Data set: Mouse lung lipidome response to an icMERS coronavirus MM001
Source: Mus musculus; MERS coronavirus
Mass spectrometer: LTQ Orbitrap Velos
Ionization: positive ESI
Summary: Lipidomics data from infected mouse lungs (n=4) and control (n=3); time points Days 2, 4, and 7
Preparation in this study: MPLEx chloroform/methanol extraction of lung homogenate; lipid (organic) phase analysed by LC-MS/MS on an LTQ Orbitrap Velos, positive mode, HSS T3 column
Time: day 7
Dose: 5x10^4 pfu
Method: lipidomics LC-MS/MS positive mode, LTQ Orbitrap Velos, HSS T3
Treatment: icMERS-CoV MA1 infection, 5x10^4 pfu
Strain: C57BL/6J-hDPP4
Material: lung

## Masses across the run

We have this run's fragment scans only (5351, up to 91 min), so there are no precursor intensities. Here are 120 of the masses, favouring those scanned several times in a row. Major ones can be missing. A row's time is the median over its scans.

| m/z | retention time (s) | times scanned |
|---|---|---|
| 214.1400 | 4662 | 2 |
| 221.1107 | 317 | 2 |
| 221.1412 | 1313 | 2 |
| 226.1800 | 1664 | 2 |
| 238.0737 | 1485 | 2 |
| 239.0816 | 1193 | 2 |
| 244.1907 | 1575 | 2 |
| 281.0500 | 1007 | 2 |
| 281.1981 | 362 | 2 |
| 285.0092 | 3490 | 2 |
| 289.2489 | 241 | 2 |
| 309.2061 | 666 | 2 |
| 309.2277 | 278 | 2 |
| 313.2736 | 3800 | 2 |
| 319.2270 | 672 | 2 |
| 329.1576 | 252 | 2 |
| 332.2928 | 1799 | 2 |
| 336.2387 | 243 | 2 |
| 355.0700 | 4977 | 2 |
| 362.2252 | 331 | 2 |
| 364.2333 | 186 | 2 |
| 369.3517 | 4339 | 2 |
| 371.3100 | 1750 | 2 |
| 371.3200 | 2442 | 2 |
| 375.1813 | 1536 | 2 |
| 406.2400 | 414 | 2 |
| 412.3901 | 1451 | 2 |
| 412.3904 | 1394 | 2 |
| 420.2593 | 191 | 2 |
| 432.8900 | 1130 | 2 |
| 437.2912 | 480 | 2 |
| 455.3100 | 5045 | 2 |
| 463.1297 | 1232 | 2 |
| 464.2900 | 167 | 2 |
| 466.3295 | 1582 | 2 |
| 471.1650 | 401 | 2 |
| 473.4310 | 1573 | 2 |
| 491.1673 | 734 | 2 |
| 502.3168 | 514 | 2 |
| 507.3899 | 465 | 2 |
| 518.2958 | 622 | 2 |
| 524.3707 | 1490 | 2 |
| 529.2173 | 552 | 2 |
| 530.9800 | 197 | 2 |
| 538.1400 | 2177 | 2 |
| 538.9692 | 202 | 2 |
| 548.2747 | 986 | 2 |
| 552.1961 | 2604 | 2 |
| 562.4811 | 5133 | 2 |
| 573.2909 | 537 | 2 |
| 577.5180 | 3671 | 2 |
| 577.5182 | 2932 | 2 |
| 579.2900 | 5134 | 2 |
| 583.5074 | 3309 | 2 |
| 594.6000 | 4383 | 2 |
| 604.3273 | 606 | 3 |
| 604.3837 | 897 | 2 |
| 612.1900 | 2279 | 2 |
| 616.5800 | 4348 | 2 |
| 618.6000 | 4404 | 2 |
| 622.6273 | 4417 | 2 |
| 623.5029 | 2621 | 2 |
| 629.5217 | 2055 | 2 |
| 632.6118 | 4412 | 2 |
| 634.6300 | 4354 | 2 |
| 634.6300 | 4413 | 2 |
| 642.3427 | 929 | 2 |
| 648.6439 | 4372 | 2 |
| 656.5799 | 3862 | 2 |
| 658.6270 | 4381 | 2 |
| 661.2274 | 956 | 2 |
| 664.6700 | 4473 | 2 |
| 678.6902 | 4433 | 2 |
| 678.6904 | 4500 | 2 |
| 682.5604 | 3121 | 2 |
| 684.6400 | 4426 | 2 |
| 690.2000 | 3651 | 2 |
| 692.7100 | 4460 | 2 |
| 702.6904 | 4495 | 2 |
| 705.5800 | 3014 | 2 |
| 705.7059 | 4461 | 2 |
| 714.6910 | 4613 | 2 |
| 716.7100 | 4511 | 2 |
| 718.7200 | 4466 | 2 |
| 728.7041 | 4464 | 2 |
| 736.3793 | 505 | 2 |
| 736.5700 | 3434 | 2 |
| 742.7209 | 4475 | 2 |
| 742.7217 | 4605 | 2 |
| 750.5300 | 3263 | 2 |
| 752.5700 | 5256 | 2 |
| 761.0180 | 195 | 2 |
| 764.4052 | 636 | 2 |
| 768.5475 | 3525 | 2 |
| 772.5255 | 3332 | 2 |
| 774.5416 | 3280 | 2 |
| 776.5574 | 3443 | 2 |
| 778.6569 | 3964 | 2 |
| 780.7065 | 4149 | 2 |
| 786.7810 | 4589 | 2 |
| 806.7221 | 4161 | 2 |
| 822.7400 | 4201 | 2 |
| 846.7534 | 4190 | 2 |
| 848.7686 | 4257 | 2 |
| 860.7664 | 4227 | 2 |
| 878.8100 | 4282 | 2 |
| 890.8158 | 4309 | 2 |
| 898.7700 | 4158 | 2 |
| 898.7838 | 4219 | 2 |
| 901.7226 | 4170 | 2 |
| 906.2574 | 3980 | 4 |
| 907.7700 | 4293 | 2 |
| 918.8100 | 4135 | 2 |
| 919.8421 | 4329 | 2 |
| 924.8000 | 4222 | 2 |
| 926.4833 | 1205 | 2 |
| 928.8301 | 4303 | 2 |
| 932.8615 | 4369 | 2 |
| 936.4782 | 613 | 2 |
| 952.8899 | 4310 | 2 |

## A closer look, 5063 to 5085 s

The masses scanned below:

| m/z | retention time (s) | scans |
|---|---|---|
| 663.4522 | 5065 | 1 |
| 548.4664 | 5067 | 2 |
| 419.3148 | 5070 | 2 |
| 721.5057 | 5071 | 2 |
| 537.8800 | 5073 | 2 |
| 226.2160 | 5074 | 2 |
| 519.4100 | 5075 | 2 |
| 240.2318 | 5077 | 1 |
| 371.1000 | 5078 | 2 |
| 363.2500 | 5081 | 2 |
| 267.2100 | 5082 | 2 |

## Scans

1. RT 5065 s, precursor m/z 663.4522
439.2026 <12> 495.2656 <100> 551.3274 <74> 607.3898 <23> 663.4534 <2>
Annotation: Likely Tris(2,4-di-tert-butylphenyl)phosphate, CC(C)(C)c1ccc(OP(=O)(Oc2ccc(C(C)(C)C)cc2C(C)(C)C)Oc2ccc(C(C)(C)C)cc2C(C)(C)C)c(C(C)(C)C)c1 (C42H63O4P, [M+H]+). Estimated probability 0.80. Class: Organic phosphoric acids and derivatives.
Assigned peaks: 663.4534 precursor; 607.3898 C38H56O4P+ (C4H8 lost); 551.3274 C34H48O4P+; 495.2656 C30H40O4P+; 439.2026 C26H32O4P+
Possible structures for C42H63O4P [M+H]+ (probability): Tris(2,4-di-tert-butylphenyl)phosphate, CC(C)(C)c1ccc(OP(=O)(Oc2ccc(C(C)(C)C)cc2C(C)(C)C)Oc2ccc(C(C)(C)C)cc2C(C)(C)C)c(C(C)(C)C)c1 0.80; tris(3,5-ditert-butylphenyl) phosphate, CC(C)(C)c1cc(OP(=O)(Oc2cc(C(C)(C)C)cc(C(C)(C)C)c2)Oc2cc(C(C)(C)C)cc(C(C)(C)C)c2)cc(C(C)(C)C)c1 0.04; not listed 0.16

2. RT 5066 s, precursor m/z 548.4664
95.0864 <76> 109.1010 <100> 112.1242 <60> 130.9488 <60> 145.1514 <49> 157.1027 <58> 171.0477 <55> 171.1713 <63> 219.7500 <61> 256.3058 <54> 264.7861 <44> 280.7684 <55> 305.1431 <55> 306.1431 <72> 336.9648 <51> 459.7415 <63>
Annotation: Ion formula probably C34H62NO4+.

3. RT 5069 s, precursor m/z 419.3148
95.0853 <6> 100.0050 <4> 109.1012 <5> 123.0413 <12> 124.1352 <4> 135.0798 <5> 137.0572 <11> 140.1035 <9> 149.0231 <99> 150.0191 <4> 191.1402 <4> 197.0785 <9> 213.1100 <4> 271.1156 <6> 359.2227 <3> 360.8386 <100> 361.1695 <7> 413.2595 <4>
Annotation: C26H43O4+; most likely C26H42O4 as [M+H]+. No structure assigned.

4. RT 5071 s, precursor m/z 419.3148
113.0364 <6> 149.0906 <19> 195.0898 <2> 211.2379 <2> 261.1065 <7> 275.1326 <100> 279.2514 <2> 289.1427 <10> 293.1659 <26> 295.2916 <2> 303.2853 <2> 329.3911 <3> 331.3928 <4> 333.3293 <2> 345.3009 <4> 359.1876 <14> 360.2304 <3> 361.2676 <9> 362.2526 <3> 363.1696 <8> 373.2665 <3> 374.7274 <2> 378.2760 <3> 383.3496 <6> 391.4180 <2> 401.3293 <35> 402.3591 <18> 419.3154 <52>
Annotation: Ion formula probably C26H43O4+. A better scan would help confirm this. Some main peaks are unassigned, so the spectrum may be mixed.

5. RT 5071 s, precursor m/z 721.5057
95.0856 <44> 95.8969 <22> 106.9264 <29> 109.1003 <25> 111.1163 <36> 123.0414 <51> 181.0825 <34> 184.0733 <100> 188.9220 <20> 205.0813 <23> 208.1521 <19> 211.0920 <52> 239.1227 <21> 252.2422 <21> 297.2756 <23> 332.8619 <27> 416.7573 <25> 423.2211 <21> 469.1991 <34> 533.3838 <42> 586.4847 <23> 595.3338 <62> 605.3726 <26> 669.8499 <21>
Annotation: By mass alone: 111.1163 C8H15+, 95.0856 C7H11+. No formula scored well. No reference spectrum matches.

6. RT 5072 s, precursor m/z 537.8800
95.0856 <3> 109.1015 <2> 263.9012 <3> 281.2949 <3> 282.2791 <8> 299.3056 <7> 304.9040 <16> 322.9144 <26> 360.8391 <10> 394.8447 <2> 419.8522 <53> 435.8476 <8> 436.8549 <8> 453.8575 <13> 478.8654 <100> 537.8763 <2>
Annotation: Reads as inorganic or metal-containing ion. Estimated probability 0.80.

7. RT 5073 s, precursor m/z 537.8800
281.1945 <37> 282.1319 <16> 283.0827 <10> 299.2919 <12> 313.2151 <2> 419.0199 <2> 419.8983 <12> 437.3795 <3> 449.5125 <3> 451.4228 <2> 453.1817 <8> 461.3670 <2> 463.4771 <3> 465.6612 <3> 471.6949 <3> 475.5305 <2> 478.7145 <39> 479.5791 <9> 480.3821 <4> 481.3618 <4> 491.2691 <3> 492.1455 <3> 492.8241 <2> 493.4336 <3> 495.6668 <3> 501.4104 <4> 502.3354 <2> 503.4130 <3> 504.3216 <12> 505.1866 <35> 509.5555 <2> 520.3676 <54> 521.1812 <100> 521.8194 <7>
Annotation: Reads as inorganic or metal-containing ion. A better scan would help confirm this. Estimated probability 0.78.

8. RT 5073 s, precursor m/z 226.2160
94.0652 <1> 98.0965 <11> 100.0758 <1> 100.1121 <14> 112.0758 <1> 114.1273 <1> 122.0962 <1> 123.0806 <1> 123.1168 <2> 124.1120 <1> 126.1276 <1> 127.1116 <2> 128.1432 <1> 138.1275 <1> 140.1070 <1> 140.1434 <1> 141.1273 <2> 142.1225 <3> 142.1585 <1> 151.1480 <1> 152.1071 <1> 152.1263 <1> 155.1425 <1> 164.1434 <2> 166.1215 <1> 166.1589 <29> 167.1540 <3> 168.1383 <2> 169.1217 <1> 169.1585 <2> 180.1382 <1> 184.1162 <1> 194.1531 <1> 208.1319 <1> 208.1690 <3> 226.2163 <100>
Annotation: C14H28NO+; most likely C14H27NO as [M+H]+. No structure assigned. Estimated probability 0.86.
Assigned peaks: 226.2163 precursor; 169.1585 C11H21O+ (C3H7N lost); 168.1383 C10H18NO+ (C4H10 lost); 166.1589 C11H20N+ (C3H8O lost); 164.1434 C11H18N+; 142.1225 C8H16NO+ (C6H12 lost); 141.1273 C9H17O+ (C5H11N lost); 140.1434 C9H18N+ (C5H10O lost); 138.1275 C9H16N+ (C5H12O lost); 127.1116 C8H15O+ (C6H13N lost); 124.1120 C8H14N+; 123.1168 C9H15+; 100.1121 C6H14N+; 98.0965 C6H12N+; 94.0652 C6H8N+

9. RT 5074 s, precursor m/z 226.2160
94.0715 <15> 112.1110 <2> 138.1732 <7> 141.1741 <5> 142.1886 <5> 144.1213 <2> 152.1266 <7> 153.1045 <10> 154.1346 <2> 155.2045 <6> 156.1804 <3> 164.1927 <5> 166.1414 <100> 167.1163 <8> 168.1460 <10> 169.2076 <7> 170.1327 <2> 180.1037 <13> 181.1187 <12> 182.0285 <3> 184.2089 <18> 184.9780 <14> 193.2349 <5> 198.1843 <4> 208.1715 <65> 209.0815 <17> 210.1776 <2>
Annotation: Composition C14H28NO+; not identified further. A better scan would help confirm this. Some main peaks are unassigned, so the spectrum may be mixed.

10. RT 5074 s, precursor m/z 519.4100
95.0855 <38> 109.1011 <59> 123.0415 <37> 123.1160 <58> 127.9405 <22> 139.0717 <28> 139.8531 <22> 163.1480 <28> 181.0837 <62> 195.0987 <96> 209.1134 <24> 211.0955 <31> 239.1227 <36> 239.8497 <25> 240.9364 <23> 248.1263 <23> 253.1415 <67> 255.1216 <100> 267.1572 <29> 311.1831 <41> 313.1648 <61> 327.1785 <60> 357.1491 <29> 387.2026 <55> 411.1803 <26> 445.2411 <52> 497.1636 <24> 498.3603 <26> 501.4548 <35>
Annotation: By mass alone: 163.1480 C12H19+, 109.1011 C8H13+, 95.0855 C7H11+. No formula scored well. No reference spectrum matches.

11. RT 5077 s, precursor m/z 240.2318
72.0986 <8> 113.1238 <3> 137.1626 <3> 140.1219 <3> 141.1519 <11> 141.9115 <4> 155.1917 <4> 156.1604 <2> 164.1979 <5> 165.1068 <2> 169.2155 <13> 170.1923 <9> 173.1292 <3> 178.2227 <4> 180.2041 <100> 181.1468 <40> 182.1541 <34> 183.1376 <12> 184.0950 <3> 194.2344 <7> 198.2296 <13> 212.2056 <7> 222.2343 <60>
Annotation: Ion formula probably C15H30NO+. Some main peaks are unassigned, so the spectrum may be mixed.

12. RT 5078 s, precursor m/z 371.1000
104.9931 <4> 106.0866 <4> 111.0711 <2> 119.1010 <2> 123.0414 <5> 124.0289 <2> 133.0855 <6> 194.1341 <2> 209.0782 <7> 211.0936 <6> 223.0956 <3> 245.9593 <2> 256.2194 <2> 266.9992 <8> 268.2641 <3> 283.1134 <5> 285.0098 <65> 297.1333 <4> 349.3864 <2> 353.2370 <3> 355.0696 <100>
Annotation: Reads as siloxane background ion. Estimated probability 0.95.

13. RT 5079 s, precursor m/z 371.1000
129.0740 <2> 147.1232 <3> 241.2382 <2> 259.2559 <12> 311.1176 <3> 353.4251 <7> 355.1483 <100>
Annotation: Reads as siloxane background ion. A better scan would help confirm this. Estimated probability 0.93.

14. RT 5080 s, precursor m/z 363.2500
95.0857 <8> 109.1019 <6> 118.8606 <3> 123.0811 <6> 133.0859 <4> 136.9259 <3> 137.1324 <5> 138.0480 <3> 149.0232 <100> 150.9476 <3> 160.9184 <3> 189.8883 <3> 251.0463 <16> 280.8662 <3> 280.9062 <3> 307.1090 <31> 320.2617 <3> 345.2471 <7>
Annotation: By mass alone: 123.0811 C8H11O+, 109.1019 C8H13+, 95.0857 C7H11+. No formula scored well. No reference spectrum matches.

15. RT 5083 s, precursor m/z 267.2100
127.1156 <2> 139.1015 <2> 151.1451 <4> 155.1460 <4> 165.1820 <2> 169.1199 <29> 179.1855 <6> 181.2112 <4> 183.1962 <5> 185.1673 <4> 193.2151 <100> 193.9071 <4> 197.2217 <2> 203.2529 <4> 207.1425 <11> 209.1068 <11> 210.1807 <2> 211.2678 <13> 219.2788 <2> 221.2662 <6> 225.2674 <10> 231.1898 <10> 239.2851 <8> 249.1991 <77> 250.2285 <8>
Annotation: Precursor loses H2O to 249.1991, 2 H2O to 231.1898. No formula scored well. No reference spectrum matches.

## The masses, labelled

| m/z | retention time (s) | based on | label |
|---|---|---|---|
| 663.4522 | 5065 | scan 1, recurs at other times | likely Tris(2,4-di-tert-butylphenyl)phosphate, C42H63O4P [M+H]+, usually a lab contaminant (perhaps background, or a peak's tail) |
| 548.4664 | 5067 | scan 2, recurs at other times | tentatively C34H62NO4+ (perhaps background, or a peak's tail) |
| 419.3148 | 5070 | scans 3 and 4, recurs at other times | probably C26H42O4 [M+H]+ (perhaps background, or a peak's tail) |
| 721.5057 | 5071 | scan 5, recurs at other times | unknown (perhaps background, or a peak's tail) |
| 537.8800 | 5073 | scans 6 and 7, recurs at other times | probably an inorganic or metal-containing ion (perhaps background, or a peak's tail) |
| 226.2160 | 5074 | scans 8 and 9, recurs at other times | probably C14H27NO [M+H]+ (perhaps background, or a peak's tail) |
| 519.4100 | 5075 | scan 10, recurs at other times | unknown (perhaps background, or a peak's tail) |
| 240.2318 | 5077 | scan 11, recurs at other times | tentatively C15H30NO+ (the spectrum may be mixed) (perhaps background, or a peak's tail) |
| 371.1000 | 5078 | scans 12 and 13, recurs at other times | probably a siloxane background ion (perhaps background, or a peak's tail) |
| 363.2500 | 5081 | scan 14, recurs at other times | unknown (perhaps background, or a peak's tail) |
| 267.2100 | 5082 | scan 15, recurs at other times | unknown (perhaps background, or a peak's tail) |